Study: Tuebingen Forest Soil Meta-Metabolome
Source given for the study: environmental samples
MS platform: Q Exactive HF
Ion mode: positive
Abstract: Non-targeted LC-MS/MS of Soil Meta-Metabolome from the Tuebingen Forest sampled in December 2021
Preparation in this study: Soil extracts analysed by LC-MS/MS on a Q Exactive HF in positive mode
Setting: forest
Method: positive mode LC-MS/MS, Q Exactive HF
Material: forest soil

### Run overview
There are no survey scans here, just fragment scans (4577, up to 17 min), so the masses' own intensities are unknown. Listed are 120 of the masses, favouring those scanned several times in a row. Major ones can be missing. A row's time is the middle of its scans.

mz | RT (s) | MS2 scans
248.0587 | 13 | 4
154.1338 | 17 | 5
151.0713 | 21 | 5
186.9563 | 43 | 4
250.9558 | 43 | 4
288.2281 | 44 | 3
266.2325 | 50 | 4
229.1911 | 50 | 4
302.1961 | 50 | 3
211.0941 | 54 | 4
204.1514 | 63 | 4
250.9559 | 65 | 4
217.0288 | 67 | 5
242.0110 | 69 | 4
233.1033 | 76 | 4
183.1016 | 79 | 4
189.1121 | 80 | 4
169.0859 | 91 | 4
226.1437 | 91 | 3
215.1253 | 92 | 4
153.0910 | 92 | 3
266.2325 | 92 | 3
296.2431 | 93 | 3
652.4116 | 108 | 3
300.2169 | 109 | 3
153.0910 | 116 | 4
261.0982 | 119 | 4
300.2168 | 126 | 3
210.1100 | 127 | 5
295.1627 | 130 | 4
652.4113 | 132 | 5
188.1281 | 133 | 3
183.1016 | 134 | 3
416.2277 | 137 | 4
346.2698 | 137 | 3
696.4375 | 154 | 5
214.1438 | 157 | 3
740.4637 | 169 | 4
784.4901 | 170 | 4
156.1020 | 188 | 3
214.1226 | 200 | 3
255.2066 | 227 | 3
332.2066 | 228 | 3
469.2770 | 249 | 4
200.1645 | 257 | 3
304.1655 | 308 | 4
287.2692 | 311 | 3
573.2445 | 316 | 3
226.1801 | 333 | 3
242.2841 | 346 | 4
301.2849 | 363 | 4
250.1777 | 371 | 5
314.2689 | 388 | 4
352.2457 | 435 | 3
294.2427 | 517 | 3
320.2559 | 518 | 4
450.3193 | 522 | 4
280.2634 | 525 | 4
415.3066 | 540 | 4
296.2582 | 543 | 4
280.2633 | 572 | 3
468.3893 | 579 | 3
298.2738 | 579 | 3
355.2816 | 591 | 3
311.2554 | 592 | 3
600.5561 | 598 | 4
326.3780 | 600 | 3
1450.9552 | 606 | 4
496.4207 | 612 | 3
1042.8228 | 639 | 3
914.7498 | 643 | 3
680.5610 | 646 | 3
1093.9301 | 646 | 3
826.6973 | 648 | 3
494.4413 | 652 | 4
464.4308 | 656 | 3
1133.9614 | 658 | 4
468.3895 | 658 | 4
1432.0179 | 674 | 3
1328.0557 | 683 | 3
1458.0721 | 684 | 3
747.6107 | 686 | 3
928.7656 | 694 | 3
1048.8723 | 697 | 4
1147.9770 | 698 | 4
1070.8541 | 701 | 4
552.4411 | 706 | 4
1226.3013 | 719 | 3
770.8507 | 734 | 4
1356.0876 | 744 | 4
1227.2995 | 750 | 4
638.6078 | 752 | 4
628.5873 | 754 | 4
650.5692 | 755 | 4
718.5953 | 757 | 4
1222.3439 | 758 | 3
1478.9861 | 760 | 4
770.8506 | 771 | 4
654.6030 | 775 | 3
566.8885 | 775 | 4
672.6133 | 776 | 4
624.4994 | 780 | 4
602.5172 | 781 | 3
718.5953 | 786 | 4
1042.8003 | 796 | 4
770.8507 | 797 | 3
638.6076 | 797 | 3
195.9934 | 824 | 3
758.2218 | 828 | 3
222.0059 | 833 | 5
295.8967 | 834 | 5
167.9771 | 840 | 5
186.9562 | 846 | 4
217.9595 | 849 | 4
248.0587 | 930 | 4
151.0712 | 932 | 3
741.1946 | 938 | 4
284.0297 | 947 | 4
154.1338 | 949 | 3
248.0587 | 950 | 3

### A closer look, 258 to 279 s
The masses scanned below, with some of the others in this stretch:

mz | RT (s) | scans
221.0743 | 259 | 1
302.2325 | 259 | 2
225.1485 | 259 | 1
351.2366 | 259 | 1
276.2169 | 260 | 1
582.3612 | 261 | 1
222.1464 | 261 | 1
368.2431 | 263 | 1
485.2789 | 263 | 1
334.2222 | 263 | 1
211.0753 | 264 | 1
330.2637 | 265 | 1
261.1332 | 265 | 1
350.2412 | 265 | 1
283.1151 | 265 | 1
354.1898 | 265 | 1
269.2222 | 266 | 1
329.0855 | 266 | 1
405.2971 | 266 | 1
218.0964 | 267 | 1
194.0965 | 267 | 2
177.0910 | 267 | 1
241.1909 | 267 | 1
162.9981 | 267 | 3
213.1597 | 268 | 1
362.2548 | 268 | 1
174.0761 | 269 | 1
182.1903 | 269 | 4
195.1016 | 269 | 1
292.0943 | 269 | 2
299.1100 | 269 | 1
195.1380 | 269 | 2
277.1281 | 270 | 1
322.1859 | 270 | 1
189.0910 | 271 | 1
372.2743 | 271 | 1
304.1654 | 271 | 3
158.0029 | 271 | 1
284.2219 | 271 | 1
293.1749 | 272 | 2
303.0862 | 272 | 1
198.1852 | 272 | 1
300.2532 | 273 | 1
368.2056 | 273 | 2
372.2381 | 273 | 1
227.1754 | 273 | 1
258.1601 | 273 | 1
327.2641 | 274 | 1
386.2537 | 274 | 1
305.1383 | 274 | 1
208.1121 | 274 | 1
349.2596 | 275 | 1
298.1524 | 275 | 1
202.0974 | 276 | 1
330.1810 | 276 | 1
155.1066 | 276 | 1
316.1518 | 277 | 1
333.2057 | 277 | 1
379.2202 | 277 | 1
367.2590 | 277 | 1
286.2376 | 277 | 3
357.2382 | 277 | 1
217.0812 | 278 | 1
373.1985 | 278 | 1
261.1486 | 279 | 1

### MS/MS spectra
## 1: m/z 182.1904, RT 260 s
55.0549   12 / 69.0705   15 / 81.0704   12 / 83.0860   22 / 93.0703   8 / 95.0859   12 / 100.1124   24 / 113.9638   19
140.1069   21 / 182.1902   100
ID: Best ion formula, uncertain: C12H24N+.
Peaks: 55.0549: C4H7+; 69.0705: C5H9+; 81.0704: C6H9+; 83.0860: C6H11+ (loss of C6H13N); 93.0703: C7H9+; 95.0859: C7H11+ (loss of C5H13N); 100.1124: C6H14N+ (loss of C6H10); 182.1902: precursor

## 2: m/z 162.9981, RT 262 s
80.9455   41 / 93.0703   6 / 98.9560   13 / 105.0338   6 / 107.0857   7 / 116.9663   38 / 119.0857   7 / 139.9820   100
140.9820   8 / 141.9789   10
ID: Likely inorganic or metal-containing ion.

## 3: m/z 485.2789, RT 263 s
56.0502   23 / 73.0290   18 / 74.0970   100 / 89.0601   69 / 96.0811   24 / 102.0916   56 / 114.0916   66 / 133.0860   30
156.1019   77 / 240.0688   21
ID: Low-mass fragments fit 133.0860 C6H13O3+, 114.0916 C6H12NO+, 102.0916 C5H12NO+, 96.0811 C6H10N+, 89.0601 C4H9O2+, 74.0970 C4H12N+, 73.0290 C3H5O2+. Possible markers: 133.0860 (polyethylene glycol unit), 89.0601 (polyethylene glycol unit). No confident formula. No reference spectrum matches.

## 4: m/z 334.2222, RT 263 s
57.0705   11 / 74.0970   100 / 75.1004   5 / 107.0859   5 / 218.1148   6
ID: Best ion formula, uncertain: C16H32NO6+.
Peaks: 57.0705: C4H9+; 74.0970: C4H12N+; 107.0859: C8H11+

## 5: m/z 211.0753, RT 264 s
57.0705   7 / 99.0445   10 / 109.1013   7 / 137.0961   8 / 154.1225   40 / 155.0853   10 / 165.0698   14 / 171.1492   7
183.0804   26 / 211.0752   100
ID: Best ion formula, uncertain: C14H11O2+.

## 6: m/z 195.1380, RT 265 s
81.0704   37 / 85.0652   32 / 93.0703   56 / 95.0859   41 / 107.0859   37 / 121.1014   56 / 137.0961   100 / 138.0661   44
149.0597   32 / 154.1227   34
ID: Low-mass fragments fit 154.1227 C9H16NO+, 137.0961 C9H13O+, 121.1014 C9H13+, 107.0859 C8H11+, 95.0859 C7H11+, 93.0703 C7H9+, 85.0652 C5H9O+, 81.0704 C6H9+. No confident formula. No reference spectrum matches.

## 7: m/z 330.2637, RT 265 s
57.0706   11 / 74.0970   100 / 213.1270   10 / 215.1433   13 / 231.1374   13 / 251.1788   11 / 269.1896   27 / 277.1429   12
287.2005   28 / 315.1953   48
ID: Ion formula C18H36NO4+; adduct and structure open. Much of the strong signal is not assigned to this ion.

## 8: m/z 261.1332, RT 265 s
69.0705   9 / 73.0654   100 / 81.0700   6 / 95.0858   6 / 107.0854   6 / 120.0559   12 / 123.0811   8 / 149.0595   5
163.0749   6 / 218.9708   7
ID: Best ion formula, uncertain: C12H21O6+.
Structure candidates for C12H20O6 [M+H]+, most likely first: bis(1-methoxypropan-2-yl) (Z)-but-2-enedioate, COCC(C)OC(=O)C=CC(=O)OC(C)COC 18%; something else 82%
Peaks: 69.0705: C5H9+; 73.0654: C4H9O+; 81.0700: C6H9+; 95.0858: C7H11+; 107.0854: C8H11+; 123.0811: C8H11O+; 149.0595: C9H9O2+; 163.0749: C10H11O2+

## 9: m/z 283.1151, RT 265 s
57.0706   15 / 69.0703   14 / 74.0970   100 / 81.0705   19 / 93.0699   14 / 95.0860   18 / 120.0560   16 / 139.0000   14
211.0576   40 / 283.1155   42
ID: Best ion formula, uncertain: C12H20NaO6+. This spectrum alone may not be enough to confirm it.
Peaks: 57.0706: C4H9+; 69.0703: C5H9+; 81.0705: C6H9+; 93.0699: C7H9+; 95.0860: C7H11+; 139.0000: C4H4NaO4+; 211.0576: C8H12NaO5+ (loss of C4H8O); 283.1155: precursor

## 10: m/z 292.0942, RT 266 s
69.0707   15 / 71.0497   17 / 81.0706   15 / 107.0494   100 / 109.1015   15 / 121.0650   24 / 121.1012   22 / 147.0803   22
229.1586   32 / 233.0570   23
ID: Low-mass fragments fit 121.1012 C9H13+, 121.0650 C8H9O+, 109.1015 C8H13+, 107.0494 C7H7O+, 81.0706 C6H9+, 71.0497 C4H7O+. No confident formula. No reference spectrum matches.

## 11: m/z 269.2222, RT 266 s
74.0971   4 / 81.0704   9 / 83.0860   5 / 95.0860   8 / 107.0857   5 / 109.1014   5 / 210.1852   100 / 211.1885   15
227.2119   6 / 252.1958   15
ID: Best ion formula, uncertain: C15H29N2O2+.
Peaks: 74.0971: C4H12N+; 81.0704: C6H9+; 83.0860: C6H11+; 95.0860: C7H11+; 107.0857: C8H11+; 109.1014: C8H13+; 210.1852: C13H24NO+ (loss of C2H5NO); 227.2119: C13H27N2O+ (loss of C2H2O); 252.1958: C15H26NO2+ (loss of NH3)

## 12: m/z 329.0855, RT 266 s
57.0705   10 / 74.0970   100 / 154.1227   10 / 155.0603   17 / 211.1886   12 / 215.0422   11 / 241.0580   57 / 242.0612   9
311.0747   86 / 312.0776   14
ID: Low-mass fragments fit 74.0970 C4H12N+, 57.0705 C4H9+. No confident formula. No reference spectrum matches.

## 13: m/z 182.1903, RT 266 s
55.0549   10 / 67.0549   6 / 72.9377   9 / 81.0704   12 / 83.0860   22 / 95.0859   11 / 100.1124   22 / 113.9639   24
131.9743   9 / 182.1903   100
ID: Best ion formula, uncertain: C12H24N+.
Peaks: 55.0549: C4H7+; 67.0549: C5H7+; 81.0704: C6H9+; 83.0860: C6H11+ (loss of C6H13N); 95.0859: C7H11+ (loss of C5H13N); 100.1124: C6H14N+ (loss of C6H10); 182.1903: precursor

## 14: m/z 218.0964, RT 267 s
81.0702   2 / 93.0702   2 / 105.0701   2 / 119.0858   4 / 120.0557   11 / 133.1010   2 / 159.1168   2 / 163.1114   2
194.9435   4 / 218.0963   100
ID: Low-mass fragments fit 93.0702 C7H9+, 81.0702 C6H9+. No confident formula. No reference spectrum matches.

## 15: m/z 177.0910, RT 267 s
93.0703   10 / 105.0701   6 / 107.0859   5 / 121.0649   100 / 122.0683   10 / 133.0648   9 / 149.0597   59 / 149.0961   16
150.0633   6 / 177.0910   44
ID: Ion formula C11H13O2+; adduct and structure open.
Peaks: 93.0703: C7H9+ (loss of C4H4O2); 105.0701: C8H9+ (loss of C3H4O2); 107.0859: C8H11+ (loss of C3H2O2); 121.0649: C8H9O+ (loss of C3H4O); 133.0648: C9H9O+ (loss of C2H4O); 149.0597: C9H9O2+ (loss of C2H4); 149.0961: C10H13O+ (loss of CO); 177.0910: precursor

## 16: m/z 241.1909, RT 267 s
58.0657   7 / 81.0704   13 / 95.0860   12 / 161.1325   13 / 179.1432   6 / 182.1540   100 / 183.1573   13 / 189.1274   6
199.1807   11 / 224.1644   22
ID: Best ion formula, uncertain: C13H25N2O2+.
Peaks: 58.0657: C3H8N+; 81.0704: C6H9+; 95.0860: C7H11+; 161.1325: C12H17+; 179.1432: C12H19O+ (loss of CH6N2O); 182.1540: C11H20NO+ (loss of C2H5NO); 199.1807: C11H23N2O+ (loss of C2H2O); 224.1644: C13H22NO2+ (loss of NH3)

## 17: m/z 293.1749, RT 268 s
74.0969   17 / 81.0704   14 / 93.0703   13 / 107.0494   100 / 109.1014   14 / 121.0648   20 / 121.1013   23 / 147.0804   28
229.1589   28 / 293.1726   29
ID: Likely formula C17H24O4 ([M+H]+, ion C17H25O4+).
Structure candidates for C17H24O4 [M+H]+, most likely first: CC1(C(=O)O)CCCC2(C)C1CCC1=CC(=O)CCC12O 33%; Aquilarabietic acid K, CC1(C(=O)O)CCCC2(C)C3CCC(=O)CC3C(=O)CC12 3%; something else 64%
Peaks: 81.0704: C6H9+; 93.0703: C7H9+; 107.0494: C7H7O+; 109.1014: C8H13+; 121.0648: C8H9O+; 121.1013: C9H13+; 147.0804: C10H11O+; 229.1589: C16H21O+ (loss of CH2O2 + H2O); 293.1726: precursor

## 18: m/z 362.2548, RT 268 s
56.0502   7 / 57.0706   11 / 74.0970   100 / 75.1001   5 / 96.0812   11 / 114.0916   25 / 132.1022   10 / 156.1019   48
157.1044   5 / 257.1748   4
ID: Low-mass fragments fit 132.1022 C6H14NO2+, 114.0916 C6H12NO+, 96.0812 C6H10N+, 74.0970 C4H12N+. No confident formula. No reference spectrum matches.

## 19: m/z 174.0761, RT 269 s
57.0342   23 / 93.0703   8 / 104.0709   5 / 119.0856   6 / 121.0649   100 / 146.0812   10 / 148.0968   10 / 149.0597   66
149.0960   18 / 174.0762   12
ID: Ion formula C7H12NO4+; adduct and structure open. A better scan would help confirm this. Much of the strong signal is not assigned to this ion.

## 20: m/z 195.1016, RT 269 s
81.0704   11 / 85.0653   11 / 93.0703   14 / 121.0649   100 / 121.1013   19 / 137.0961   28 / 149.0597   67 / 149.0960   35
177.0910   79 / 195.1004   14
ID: Likely formula C11H14O3 ([M+H]+, ion C11H15O3+).
Peaks: 81.0704: C6H9+; 85.0653: C5H9O+; 93.0703: C7H9+; 121.0649: C8H9O+ (loss of C3H6O2); 121.1013: C9H13+ (loss of C2H2O3); 137.0961: C9H13O+ (loss of C2H2O2); 149.0597: C9H9O2+ (loss of C2H6O); 149.0960: C10H13O+ (loss of CH2O2); 177.0910: C11H13O2+ (loss of H2O); 195.1004: precursor

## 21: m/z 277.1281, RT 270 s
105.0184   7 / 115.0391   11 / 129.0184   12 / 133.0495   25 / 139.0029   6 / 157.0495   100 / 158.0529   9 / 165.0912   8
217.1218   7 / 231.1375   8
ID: Triethyl citrate, CCOC(=O)CC(O)(CC(=O)OCC)C(=O)OCC or a close isomer (C12H20O7, [M+H]+).
Structure candidates for C12H20O7 [M+H]+, most likely first: Triethyl citrate, CCOC(=O)CC(O)(CC(=O)OCC)C(=O)OCC 47%; 2,5-diethoxy-3-ethoxycarbonyl-5-oxopentanoic acid, CCOC(=O)CC(C(=O)OCC)C(OCC)C(=O)O 5%; CCOC(=O)C1OC(C)(OCC)OC1C(=O)OCC 3%; something else 45%
Peaks: 105.0184: C3H5O4+; 115.0391: C5H7O3+; 129.0184: C5H5O4+; 133.0495: C5H9O4+; 157.0495: C7H9O4+; 165.0912: C10H13O2+

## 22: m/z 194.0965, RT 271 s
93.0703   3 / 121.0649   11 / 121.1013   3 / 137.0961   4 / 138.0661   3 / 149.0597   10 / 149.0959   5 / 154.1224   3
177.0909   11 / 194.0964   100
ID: Low-mass fragments fit 93.0703 C7H9+. No confident formula. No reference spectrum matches.

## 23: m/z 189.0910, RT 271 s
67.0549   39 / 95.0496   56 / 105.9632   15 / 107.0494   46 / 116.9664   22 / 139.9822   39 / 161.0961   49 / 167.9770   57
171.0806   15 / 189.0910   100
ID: Ion formula C12H13O2+; adduct and structure open.
Peaks: 67.0549: C5H7+; 95.0496: C6H7O+ (loss of C6H6O); 107.0494: C7H7O+ (loss of C5H6O); 161.0961: C11H13O+ (loss of CO); 171.0806: C12H11O+ (loss of H2O); 189.0910: precursor

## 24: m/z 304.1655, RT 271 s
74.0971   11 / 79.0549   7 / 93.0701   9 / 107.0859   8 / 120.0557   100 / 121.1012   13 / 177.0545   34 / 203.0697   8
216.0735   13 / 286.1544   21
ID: Best ion formula, uncertain: C16H22N3O3+.
Peaks: 74.0971: C4H12N+; 79.0549: C6H7+; 93.0701: C7H9+; 107.0859: C8H11+; 120.0557: C6H6N3+; 121.1012: C9H13+; 177.0545: C10H9O3+

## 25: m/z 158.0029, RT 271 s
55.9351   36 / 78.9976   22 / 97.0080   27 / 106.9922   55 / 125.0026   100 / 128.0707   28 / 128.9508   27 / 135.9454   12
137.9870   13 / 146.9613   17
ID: No confident formula. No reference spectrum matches.

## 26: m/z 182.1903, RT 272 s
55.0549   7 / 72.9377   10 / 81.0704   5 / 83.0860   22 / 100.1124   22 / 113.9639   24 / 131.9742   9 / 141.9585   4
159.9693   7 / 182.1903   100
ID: Ion formula C12H24N+; adduct and structure open.

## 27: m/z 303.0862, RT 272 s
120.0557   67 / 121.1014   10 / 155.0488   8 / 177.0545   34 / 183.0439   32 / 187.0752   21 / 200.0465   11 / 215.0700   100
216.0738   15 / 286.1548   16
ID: Likely formula C16H14O6 ([M+H]+, ion C16H15O6+).
Structure candidates for C16H14O6 [M+H]+, most likely first: COc1cc(C=O)cc(-c2cc(C=O)cc(OC)c2O)c1O 50%; something else 50%
Peaks: 155.0488: C11H7O+; 177.0545: C10H9O3+; 183.0439: C12H7O2+; 187.0752: C12H11O2+; 200.0465: C12H8O3+•; 215.0700: C13H11O3+ (loss of C3H4O3)

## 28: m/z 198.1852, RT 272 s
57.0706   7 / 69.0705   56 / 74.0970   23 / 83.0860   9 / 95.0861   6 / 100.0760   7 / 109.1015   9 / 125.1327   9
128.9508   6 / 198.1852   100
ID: Likely formula C12H23NO ([M+H]+, ion C12H24NO+).
Peaks: 57.0706: C4H9+; 69.0705: C5H9+; 74.0970: C4H12N+; 83.0860: C6H11+; 95.0861: C7H11+; 100.0760: C5H10NO+ (loss of C7H14); 109.1015: C8H13+ (loss of C4H11NO); 125.1327: C9H17+ (loss of C3H7NO); 198.1852: precursor

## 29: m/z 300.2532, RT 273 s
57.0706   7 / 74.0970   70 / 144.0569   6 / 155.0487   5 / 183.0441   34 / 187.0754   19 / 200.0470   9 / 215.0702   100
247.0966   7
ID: Likely formula C17H33NO3 ([M+H]+, ion C17H34NO3+). Much of the strong signal is not assigned to this ion.

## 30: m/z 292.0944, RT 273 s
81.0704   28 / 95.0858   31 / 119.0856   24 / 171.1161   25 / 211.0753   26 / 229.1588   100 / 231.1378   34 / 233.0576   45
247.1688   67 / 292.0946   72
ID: Low-mass fragments fit 119.0856 C9H11+, 95.0858 C7H11+, 81.0704 C6H9+. No confident formula. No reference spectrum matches.

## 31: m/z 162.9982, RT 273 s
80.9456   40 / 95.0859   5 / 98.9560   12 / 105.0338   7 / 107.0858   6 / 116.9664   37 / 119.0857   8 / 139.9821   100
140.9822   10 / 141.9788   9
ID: Likely inorganic or metal-containing ion. A better scan would help confirm this.

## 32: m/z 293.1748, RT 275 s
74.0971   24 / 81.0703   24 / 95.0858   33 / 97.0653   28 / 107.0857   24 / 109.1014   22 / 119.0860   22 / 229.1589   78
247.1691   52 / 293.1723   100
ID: Mass differences fit CH2O2 + H2O to 229.1589. Low-mass fragments fit 119.0860 C9H11+, 109.1014 C8H13+, 107.0857 C8H11+, 97.0653 C6H9O+, 95.0858 C7H11+, 81.0703 C6H9+, 74.0971 C4H12N+. No confident formula. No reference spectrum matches.

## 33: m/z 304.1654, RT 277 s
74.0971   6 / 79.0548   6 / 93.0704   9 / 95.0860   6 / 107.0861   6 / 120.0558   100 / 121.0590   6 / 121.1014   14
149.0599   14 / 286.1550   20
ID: Likely formula C16H21N3O3 ([M+H]+, ion C16H22N3O3+).
Peaks: 74.0971: C4H12N+; 79.0548: C6H7+; 93.0704: C7H9+; 95.0860: C7H11+; 107.0861: C8H11+; 120.0558: C6H6N3+; 121.1014: C9H13+; 149.0599: C9H9O2+; 286.1550: C16H20N3O2+ (loss of H2O)

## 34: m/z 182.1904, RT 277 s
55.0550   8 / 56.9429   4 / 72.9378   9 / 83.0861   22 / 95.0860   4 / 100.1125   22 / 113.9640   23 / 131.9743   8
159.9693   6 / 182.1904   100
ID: Ion formula C12H24N+; adduct and structure open.

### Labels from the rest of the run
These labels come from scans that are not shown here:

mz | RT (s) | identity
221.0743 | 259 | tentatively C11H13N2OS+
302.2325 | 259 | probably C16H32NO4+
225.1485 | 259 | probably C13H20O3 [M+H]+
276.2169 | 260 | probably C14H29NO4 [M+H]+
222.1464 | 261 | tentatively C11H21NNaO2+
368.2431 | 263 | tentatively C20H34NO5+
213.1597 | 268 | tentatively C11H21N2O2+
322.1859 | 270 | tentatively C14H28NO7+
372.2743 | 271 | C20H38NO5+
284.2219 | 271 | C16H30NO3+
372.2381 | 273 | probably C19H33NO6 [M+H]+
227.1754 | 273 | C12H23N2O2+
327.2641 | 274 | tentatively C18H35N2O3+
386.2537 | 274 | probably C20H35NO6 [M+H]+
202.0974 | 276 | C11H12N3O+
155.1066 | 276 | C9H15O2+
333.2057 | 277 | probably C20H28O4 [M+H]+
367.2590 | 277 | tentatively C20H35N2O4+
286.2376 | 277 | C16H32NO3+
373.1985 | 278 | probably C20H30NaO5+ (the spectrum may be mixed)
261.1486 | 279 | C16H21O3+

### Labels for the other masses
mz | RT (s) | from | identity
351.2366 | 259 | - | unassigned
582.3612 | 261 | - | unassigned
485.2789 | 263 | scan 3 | unassigned
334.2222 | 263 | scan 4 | tentatively C16H32NO6+
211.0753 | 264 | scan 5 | tentatively C14H11O2+
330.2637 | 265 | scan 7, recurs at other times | probably C18H36NO4+ (the spectrum may be mixed) (perhaps background, or a peak's tail)
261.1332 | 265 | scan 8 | tentatively C12H21O6+
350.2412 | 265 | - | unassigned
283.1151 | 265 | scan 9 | tentatively C12H20NaO6+
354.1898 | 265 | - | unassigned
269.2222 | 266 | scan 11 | tentatively C15H29N2O2+
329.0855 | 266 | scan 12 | unassigned
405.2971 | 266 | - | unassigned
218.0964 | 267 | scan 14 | unassigned
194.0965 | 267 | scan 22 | unassigned
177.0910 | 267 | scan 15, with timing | probably [M+H-H2O]+ of the molecule that gives 195.1016 (C11H14O3)
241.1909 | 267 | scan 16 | tentatively C13H25N2O2+
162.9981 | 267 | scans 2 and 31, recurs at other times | probably an inorganic or metal-containing ion (perhaps background, or a peak's tail)
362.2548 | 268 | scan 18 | unassigned
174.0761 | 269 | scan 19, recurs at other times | probably C7H12NO4+ (the spectrum may be mixed) (perhaps background, or a peak's tail)
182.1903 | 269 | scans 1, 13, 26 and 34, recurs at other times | tentatively C12H24N+ (perhaps background, or a peak's tail)
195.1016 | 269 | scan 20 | probably C11H14O3 [M+H]+
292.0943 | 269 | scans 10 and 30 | unassigned
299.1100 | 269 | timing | probably [M+Na]+ of the molecule that gives 277.1281 (Triethyl citrate or an isomer), usually a lab contaminant
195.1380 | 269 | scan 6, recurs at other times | unassigned (perhaps background, or a peak's tail)
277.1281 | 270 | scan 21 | Triethyl citrate or an isomer, C12H20O7 [M+H]+, usually a lab contaminant
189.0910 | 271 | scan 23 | C12H13O2+
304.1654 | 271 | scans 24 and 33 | probably C16H21N3O3 [M+H]+
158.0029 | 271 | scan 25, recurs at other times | unassigned (perhaps background, or a peak's tail)
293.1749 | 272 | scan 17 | probably C17H24O4 [M+H]+
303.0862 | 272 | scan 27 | probably C16H14O6 [M+H]+
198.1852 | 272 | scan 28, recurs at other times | probably C12H23NO [M+H]+ (perhaps background, or a peak's tail)
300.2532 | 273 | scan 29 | probably C17H33NO3 [M+H]+ (the spectrum may be mixed)
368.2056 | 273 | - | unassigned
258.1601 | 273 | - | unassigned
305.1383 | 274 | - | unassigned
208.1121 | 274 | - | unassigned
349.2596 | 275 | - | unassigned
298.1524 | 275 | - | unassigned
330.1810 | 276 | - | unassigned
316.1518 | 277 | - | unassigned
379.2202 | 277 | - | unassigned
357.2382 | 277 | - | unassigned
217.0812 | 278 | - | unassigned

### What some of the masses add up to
- At 269 s, 2 masses probably come from one molecule, C11H14O3: 195.1016 [M+H]+ and 177.0910 [M+H-H2O]+.
- At 270 s, 2 masses probably come from one molecule, Triethyl citrate or an isomer (C12H20O7), usually a lab contaminant: 277.1281 [M+H]+ and 299.1100 [M+Na]+.